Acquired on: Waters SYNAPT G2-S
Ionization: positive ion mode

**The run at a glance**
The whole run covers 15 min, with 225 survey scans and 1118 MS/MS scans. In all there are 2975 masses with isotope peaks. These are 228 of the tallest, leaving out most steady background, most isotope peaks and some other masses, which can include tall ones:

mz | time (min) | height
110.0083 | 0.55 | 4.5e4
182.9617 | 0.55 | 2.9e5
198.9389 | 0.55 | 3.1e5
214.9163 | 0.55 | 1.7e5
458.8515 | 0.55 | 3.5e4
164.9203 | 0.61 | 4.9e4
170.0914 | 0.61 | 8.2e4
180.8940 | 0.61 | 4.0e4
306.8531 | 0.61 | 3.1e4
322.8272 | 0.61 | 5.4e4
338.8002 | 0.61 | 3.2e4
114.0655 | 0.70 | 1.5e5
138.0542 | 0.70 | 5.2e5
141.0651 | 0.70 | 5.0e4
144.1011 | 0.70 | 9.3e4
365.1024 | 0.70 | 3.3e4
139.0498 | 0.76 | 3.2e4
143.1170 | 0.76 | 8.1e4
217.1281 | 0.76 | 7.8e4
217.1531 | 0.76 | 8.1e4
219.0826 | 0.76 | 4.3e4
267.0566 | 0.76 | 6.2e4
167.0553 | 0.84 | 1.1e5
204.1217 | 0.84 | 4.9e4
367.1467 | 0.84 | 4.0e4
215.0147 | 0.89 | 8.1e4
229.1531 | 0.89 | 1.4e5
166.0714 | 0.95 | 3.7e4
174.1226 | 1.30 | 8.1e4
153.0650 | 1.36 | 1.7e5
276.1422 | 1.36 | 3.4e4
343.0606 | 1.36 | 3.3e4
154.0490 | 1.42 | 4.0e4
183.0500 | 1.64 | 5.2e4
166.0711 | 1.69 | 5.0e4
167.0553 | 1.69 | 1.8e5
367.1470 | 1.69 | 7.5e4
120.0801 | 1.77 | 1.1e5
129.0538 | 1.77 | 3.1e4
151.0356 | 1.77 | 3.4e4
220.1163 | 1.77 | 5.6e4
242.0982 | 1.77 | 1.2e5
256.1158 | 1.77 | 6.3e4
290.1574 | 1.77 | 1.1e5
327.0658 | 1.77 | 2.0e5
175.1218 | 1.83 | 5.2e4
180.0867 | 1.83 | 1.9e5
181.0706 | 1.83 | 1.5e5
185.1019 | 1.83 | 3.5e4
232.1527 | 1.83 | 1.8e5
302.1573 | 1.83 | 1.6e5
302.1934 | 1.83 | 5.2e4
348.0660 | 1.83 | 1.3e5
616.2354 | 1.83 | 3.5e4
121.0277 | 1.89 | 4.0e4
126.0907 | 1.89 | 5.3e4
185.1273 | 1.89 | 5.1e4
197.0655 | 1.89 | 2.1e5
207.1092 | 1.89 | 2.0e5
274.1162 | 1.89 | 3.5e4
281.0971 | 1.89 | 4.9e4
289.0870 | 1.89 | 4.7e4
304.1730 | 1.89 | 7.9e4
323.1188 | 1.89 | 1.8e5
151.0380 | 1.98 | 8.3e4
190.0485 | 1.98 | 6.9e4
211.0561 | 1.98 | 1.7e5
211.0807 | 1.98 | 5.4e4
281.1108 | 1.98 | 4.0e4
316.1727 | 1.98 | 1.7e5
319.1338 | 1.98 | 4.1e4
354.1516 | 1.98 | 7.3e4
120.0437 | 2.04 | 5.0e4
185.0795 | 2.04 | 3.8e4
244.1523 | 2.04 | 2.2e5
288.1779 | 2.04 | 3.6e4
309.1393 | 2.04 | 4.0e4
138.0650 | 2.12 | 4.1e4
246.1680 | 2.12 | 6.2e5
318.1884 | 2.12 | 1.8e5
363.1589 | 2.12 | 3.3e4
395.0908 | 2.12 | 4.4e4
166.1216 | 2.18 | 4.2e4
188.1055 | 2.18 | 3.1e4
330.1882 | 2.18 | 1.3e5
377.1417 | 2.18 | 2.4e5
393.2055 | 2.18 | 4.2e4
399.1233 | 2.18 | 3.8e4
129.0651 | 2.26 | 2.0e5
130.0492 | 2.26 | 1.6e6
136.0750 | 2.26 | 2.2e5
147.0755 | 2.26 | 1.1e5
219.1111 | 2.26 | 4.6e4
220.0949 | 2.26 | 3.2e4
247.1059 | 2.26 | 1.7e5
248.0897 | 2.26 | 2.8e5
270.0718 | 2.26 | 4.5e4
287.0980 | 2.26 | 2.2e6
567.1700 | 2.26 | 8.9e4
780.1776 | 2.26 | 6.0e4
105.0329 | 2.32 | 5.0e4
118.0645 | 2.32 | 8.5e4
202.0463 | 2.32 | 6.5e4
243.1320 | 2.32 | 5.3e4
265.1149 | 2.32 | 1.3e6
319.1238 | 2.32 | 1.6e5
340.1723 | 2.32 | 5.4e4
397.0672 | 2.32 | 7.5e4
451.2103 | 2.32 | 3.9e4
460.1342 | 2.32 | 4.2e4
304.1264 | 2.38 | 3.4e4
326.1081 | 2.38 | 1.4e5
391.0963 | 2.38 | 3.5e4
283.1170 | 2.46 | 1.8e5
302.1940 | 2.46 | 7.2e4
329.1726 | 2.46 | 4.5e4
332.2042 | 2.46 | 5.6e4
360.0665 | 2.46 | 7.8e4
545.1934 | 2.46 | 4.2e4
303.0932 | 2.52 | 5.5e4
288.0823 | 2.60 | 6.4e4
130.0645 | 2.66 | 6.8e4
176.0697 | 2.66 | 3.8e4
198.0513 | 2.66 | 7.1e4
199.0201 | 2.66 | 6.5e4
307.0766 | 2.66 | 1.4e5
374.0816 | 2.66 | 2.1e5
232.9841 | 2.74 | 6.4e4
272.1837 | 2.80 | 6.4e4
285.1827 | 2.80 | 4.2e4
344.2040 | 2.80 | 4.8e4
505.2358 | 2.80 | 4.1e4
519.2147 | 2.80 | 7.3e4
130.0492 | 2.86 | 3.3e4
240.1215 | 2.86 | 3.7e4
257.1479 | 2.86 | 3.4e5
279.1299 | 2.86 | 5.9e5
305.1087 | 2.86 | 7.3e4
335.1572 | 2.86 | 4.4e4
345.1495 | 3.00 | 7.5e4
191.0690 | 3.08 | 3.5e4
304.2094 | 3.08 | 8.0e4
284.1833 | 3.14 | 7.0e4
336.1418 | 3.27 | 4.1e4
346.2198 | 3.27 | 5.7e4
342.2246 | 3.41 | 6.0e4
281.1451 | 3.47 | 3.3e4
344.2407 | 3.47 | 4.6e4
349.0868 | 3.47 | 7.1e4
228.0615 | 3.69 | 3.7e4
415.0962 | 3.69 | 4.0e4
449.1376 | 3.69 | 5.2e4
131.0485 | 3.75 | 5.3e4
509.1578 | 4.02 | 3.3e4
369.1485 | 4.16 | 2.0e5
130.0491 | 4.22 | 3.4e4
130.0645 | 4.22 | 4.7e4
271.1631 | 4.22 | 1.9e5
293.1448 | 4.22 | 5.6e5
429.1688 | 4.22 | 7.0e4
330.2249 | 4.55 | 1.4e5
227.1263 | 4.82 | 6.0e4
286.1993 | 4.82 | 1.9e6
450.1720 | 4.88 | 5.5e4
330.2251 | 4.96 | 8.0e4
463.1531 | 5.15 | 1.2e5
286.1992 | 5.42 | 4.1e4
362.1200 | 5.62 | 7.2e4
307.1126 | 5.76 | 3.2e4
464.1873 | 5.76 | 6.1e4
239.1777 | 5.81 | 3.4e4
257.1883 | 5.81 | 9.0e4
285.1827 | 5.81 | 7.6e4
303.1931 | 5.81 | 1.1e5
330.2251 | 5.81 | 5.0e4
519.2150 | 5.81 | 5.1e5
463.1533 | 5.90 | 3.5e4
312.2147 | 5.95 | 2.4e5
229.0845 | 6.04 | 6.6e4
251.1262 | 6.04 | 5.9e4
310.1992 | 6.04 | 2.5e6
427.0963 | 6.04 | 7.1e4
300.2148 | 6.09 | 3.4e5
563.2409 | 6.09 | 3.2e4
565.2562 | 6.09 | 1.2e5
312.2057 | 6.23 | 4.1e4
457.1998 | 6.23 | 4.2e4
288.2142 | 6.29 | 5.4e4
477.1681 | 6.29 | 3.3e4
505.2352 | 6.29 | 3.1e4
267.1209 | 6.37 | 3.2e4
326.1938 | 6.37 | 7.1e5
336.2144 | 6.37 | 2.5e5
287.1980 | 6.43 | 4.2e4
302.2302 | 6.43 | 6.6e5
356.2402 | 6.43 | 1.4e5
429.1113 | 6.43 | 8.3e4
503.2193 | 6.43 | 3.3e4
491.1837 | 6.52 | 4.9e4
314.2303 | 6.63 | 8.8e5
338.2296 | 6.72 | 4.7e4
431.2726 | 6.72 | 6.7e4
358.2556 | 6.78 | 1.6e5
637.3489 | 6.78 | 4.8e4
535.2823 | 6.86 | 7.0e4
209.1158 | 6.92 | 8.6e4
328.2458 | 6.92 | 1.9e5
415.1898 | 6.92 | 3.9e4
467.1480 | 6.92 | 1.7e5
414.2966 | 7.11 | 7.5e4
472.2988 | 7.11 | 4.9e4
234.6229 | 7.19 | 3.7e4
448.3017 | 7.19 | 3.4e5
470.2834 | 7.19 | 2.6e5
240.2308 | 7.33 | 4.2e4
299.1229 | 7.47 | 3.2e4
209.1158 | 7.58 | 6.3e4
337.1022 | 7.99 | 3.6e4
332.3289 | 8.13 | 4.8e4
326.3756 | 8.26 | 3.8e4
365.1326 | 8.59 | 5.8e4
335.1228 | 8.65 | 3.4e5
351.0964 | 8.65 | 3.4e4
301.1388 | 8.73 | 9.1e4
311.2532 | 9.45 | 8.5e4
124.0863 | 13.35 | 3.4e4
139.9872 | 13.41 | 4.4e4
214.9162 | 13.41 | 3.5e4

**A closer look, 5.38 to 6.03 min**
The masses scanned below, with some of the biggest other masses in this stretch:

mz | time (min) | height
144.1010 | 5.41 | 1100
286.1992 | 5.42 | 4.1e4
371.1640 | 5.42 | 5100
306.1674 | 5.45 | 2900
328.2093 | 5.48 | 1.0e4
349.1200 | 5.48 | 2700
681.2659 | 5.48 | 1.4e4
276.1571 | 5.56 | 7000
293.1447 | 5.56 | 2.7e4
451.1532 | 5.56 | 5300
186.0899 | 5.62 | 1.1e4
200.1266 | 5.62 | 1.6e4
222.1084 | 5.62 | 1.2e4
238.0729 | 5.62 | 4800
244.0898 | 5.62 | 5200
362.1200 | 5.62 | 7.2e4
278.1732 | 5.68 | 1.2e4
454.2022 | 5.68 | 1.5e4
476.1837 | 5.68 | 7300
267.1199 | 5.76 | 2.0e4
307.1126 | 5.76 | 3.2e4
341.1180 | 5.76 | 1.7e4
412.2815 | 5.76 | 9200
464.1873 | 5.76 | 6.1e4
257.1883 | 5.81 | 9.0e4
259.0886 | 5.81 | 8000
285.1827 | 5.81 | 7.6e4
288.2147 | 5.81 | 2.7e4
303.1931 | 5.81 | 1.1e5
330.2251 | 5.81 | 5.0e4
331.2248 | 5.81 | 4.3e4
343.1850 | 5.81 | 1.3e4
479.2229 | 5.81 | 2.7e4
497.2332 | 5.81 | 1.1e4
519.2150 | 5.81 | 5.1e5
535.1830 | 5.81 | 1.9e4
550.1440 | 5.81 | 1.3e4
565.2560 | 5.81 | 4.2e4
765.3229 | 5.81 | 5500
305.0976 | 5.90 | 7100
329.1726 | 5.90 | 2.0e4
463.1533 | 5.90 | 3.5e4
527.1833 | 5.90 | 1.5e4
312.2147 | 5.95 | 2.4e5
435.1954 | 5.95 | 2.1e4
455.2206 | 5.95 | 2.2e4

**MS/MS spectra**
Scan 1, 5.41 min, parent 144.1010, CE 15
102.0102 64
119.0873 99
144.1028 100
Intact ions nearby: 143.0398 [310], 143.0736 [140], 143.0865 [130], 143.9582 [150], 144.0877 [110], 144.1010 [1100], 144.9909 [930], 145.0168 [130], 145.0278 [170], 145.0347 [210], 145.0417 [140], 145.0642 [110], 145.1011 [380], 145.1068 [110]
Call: Best ion formula, uncertain: C7H14NO2+. This scan alone may not settle the call. Some main peaks are unassigned, so the spectrum may be mixed. The spectrum may be mixed.

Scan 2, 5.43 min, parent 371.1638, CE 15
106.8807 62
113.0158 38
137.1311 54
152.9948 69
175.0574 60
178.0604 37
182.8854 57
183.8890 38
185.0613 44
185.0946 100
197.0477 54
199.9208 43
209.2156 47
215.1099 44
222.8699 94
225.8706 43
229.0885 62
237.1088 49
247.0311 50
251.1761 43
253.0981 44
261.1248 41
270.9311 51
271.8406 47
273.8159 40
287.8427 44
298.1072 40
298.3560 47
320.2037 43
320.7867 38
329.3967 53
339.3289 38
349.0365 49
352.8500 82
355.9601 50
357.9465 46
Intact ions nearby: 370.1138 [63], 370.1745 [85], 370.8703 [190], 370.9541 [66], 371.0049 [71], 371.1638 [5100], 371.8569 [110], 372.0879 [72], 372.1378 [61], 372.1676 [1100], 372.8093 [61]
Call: Best ion formula, uncertain: C16H28NaO8+. This scan alone may not settle the call. Some main peaks are unassigned, so the spectrum may be mixed.

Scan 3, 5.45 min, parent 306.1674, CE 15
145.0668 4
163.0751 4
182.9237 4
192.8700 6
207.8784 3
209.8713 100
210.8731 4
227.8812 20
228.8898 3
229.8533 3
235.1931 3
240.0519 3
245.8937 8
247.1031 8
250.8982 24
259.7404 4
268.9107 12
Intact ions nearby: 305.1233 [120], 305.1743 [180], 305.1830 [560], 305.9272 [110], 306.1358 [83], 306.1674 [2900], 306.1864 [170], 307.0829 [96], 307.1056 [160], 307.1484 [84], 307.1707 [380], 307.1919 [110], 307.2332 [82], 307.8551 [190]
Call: Best ion formula, uncertain: C17H24NO4+. This scan alone may not settle the call. Some main peaks are unassigned, so the spectrum may be mixed.

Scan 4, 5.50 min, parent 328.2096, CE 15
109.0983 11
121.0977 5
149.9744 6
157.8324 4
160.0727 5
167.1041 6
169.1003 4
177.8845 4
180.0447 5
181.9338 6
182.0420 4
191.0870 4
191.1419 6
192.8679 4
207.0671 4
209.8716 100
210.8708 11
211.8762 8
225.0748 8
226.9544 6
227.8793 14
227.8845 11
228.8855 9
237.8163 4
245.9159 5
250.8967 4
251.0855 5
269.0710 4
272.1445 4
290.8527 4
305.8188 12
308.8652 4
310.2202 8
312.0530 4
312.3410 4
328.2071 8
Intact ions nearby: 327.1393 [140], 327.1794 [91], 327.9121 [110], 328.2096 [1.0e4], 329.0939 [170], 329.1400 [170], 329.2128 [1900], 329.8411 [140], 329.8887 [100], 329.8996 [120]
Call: Best ion formula, uncertain: C17H30NO5+. Another ion of the same compound would help confirm this. Some main peaks are unassigned, so the spectrum may be mixed.

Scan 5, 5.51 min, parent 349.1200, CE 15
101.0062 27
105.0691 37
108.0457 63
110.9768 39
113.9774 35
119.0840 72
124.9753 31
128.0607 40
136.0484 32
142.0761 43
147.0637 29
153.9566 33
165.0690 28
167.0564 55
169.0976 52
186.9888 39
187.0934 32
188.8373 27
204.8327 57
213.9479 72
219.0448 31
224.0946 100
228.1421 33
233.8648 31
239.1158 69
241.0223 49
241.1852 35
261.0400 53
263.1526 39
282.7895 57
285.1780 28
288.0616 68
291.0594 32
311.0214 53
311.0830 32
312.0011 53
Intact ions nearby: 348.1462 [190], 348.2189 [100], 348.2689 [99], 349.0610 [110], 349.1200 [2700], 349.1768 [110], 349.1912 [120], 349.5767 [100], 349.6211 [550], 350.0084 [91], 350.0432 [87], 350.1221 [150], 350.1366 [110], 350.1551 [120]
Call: By mass alone: 108.0457 C6H6NO+.

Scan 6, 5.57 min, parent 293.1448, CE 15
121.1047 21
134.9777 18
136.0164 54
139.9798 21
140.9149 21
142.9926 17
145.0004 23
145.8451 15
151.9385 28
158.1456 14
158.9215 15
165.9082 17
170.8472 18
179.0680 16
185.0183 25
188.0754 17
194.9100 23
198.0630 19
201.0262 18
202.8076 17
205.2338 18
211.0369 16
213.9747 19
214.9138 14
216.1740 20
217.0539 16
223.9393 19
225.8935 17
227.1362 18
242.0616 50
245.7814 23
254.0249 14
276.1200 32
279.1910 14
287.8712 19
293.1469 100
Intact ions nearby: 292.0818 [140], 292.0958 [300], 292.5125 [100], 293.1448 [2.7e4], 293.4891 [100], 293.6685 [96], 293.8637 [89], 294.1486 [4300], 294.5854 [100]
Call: Losses from the precursor: NH3 to 276.1200.

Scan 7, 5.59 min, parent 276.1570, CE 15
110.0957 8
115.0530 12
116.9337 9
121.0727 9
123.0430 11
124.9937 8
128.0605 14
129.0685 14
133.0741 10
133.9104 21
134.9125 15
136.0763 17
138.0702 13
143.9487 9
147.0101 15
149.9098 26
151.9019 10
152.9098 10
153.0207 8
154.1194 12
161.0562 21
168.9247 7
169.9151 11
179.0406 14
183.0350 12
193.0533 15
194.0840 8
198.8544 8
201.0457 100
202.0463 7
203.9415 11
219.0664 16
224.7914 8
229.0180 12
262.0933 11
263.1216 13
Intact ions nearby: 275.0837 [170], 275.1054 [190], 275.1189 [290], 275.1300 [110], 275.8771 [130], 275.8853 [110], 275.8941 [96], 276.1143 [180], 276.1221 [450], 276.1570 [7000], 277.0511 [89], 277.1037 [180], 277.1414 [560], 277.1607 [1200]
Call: The ion is C16H22NO3+. This scan alone may not settle the call. Some main peaks are unassigned, so the spectrum may be mixed.

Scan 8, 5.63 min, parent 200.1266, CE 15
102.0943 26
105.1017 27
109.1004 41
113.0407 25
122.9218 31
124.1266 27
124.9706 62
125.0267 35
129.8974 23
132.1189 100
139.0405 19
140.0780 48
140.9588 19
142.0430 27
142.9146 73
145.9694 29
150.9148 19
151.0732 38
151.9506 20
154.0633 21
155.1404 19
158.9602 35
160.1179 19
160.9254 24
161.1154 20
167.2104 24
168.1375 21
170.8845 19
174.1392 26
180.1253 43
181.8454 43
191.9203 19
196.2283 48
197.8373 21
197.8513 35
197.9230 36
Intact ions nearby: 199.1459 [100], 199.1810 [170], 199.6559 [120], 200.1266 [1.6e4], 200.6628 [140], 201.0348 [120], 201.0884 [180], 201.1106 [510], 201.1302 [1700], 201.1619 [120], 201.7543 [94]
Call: Best ion formula, uncertain: C10H18NO3+. This scan alone may not settle the call. Some main peaks are unassigned, so the spectrum may be mixed.

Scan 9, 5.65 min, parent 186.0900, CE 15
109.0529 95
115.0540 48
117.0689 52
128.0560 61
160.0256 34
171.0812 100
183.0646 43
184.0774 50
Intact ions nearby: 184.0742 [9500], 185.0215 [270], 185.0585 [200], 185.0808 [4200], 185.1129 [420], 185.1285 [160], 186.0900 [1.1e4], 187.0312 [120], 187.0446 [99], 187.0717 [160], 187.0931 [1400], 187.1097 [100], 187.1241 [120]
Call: Best ion formula, uncertain: C12H12NO+. This scan alone may not settle the call.

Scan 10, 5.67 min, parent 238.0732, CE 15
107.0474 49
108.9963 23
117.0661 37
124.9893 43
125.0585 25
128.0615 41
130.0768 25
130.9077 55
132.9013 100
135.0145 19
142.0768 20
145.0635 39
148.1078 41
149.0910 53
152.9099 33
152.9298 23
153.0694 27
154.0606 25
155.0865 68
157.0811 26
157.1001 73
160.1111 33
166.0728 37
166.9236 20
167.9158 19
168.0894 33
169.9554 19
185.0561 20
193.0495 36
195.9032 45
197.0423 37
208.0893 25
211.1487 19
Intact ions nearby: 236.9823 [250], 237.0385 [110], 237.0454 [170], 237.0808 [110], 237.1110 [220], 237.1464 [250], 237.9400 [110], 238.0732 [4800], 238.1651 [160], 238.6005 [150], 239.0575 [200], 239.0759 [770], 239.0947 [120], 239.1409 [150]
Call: Unassigned.

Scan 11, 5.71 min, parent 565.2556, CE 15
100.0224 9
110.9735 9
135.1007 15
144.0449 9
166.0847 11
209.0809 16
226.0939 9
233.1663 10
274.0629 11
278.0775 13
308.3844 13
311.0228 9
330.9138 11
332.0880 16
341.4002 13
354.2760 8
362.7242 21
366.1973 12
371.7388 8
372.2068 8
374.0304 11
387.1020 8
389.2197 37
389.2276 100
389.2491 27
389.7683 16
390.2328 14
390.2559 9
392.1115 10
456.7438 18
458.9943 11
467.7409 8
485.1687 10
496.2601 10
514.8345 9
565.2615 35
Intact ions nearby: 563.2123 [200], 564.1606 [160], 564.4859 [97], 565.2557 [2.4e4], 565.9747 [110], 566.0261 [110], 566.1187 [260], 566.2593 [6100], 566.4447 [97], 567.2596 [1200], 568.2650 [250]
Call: Losses from the precursor: C6H8O6 to 389.2276. By mass alone: 135.1007 C6H15O3+. Tentative formulas, best first: C29H42O9P+, score 0.30.

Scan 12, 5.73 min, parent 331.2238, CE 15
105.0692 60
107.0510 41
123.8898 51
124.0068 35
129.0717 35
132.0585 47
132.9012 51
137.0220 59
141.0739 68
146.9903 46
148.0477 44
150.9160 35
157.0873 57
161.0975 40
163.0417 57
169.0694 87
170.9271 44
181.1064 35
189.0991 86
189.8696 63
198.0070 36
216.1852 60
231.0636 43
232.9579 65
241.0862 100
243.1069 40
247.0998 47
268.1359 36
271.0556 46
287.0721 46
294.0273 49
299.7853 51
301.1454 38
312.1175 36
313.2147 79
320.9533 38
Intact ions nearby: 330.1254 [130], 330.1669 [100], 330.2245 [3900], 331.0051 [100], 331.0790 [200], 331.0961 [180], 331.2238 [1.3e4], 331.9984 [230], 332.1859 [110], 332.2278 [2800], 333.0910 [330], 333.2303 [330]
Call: Best ion formula, uncertain: C21H31O3+. This scan alone may not settle the call. Some main peaks are unassigned, so the spectrum may be mixed.

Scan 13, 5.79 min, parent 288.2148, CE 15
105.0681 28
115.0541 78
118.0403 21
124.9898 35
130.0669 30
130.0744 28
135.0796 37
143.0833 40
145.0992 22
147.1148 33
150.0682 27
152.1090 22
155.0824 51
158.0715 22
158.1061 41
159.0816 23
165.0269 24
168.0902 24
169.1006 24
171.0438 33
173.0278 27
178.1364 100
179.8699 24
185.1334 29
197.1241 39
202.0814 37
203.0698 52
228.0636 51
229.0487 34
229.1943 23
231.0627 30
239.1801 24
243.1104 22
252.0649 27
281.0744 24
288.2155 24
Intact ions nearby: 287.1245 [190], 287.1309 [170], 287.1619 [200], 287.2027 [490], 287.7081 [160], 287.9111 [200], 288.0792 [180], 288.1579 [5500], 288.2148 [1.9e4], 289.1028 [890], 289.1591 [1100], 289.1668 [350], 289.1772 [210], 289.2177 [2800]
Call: Best ion formula, uncertain: C15H30NO4+. This scan alone may not settle the call. Some main peaks are unassigned, so the spectrum may be mixed.

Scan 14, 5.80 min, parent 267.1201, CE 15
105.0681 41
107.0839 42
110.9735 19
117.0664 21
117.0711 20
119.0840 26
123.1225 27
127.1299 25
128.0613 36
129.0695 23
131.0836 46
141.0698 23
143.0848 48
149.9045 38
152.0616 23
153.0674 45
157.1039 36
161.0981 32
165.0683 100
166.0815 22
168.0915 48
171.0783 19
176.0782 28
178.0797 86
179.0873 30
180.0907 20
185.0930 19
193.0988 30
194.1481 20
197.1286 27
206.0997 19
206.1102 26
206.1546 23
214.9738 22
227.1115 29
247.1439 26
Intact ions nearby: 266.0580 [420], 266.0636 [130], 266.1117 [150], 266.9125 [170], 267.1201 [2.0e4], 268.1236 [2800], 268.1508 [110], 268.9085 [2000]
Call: Best ion formula, uncertain: C14H19O5+. This scan alone may not settle the call. Some main peaks are unassigned, so the spectrum may be mixed.

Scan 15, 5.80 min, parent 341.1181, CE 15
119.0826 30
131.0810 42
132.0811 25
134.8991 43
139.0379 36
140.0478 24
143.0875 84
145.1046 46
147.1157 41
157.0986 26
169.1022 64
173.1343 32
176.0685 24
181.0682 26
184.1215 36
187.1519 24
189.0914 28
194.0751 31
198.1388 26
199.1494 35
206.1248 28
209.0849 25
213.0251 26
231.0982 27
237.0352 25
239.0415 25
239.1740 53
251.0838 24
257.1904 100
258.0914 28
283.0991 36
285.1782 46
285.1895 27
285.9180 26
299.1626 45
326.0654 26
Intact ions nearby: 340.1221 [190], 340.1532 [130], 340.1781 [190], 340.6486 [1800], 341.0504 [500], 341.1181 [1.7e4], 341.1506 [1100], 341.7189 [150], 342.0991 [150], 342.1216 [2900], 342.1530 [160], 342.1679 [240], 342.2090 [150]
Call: By mass alone: 169.1022 C13H13+, 132.0811 C9H10N+, 131.0810 C5H11N2O2+.

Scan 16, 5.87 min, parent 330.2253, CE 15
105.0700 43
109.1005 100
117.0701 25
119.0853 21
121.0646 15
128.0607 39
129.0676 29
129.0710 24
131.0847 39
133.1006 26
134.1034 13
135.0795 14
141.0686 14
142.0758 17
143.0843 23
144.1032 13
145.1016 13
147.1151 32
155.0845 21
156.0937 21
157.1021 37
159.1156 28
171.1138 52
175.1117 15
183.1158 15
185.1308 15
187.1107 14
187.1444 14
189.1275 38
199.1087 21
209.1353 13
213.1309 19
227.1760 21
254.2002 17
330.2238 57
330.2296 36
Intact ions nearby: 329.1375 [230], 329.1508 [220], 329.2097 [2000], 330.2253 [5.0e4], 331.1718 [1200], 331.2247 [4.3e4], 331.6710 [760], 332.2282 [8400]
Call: Best ion formula, uncertain: C17H32NO5+. This scan alone may not settle the call. Confidence 0.88.
Peaks:
  105.0700 C8H9+
  109.1005 C8H13+
  117.0701 C9H9+
  119.0853 C9H11+
  121.0646 C8H9O+
  129.0710 C10H9+
  131.0847 C10H11+
  133.1006 C10H13+
  135.0795 C9H11O+
  141.0686 C11H9+
  143.0843 C11H11+
  144.1032 C7H14NO2+
  145.1016 C11H13+
  155.0845 C12H11+
  157.1021 C12H13+
  159.1156 C12H15+
  175.1117 C12H15O+
  183.1158 C14H15+
  330.2296 C17H32NO5+ precursor

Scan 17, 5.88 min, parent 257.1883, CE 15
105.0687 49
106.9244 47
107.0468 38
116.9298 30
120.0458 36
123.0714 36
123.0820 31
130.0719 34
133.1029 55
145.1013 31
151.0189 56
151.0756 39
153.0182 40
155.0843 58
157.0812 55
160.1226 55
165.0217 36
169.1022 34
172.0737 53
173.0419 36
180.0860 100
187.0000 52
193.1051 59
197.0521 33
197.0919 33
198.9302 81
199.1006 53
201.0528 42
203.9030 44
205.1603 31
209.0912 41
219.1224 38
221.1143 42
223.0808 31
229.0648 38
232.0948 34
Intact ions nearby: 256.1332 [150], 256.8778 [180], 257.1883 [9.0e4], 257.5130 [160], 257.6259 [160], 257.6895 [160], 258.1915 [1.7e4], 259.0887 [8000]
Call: Best ion formula, uncertain: C18H25O+. This scan alone may not settle the call. Some main peaks are unassigned, so the spectrum may be mixed.

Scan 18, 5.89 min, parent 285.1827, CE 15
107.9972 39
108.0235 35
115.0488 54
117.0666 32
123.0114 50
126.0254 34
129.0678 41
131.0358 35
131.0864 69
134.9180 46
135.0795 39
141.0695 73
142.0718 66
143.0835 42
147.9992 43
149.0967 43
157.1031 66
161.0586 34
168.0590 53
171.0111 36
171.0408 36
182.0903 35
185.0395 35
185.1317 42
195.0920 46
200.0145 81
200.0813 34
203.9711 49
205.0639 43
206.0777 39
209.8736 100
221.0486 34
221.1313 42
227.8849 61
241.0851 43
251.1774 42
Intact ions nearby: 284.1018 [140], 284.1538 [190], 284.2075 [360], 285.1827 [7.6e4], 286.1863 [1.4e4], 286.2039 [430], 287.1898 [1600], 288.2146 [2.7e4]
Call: The ion is C19H25O2+. This scan alone may not settle the call. Some main peaks are unassigned, so the spectrum may be mixed.

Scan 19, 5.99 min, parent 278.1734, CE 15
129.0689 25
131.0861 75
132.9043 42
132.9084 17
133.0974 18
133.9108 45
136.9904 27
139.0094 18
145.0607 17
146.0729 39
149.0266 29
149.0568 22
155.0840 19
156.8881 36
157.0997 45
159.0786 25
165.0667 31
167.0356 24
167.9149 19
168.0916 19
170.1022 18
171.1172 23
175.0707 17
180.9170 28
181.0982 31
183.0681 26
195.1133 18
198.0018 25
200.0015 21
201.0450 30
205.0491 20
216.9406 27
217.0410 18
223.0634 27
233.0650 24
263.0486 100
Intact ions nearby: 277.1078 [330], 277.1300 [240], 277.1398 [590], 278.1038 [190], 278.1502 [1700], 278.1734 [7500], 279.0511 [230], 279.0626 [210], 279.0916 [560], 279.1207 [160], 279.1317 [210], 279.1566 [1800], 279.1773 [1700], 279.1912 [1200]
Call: The ion is C16H24NO3+. This scan alone may not settle the call. Some main peaks are unassigned, so the spectrum may be mixed.

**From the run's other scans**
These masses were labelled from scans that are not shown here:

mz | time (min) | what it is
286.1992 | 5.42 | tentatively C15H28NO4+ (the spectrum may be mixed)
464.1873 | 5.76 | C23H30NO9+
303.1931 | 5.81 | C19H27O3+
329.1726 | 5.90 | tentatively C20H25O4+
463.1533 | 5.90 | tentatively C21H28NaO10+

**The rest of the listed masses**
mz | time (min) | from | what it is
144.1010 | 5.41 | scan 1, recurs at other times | tentatively C7H14NO2+ (the spectrum may be mixed) (perhaps background, or a peak's tail)
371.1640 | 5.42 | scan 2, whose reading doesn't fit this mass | no label
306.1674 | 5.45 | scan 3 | tentatively C17H24NO4+ (the spectrum may be mixed)
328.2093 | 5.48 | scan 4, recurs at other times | tentatively C17H30NO5+ (the spectrum may be mixed) (perhaps background, or a peak's tail)
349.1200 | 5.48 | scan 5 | no label
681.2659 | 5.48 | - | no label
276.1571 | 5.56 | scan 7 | probably C16H22NO3+ (the spectrum may be mixed)
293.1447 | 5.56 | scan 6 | no label
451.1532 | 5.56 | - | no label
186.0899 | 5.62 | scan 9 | tentatively C12H12NO+
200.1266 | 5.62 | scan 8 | tentatively C10H18NO3+ (the spectrum may be mixed), which with 222.1084 and 244.0898 fits [M+H]+ of C10H17NO3
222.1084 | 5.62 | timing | probably [M+Na]+ of the molecule that gives 200.1266 (tentatively C10H17NO3)
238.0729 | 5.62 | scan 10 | no label
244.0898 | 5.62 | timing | probably [M+2Na-H]+ of the molecule that gives 200.1266 (tentatively C10H17NO3)
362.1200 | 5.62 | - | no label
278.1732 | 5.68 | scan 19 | probably C16H24NO3+ (the spectrum may be mixed)
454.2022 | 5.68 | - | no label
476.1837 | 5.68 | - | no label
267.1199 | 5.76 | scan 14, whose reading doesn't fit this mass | no label
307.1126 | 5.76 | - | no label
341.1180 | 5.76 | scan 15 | no label
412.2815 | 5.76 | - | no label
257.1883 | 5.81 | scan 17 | tentatively C18H25O+ (the spectrum may be mixed)
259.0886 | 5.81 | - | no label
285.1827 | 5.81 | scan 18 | probably C19H25O2+ (the spectrum may be mixed)
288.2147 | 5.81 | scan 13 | tentatively C15H30NO4+ (the spectrum may be mixed)
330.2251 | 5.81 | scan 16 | tentatively C17H32NO5+
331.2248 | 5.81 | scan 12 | tentatively C21H31O3+ (the spectrum may be mixed)
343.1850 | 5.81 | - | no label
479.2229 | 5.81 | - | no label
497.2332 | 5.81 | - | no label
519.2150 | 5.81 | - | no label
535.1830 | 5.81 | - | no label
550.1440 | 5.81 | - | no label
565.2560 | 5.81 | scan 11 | no label
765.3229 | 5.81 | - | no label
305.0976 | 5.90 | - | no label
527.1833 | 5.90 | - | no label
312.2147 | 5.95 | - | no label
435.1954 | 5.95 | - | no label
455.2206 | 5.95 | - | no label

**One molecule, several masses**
- At 5.62 min, 3 masses probably come from one molecule, C10H17NO3: 200.1266 [M+H]+, 222.1084 [M+Na]+ and 244.0898 [M+2Na-H]+.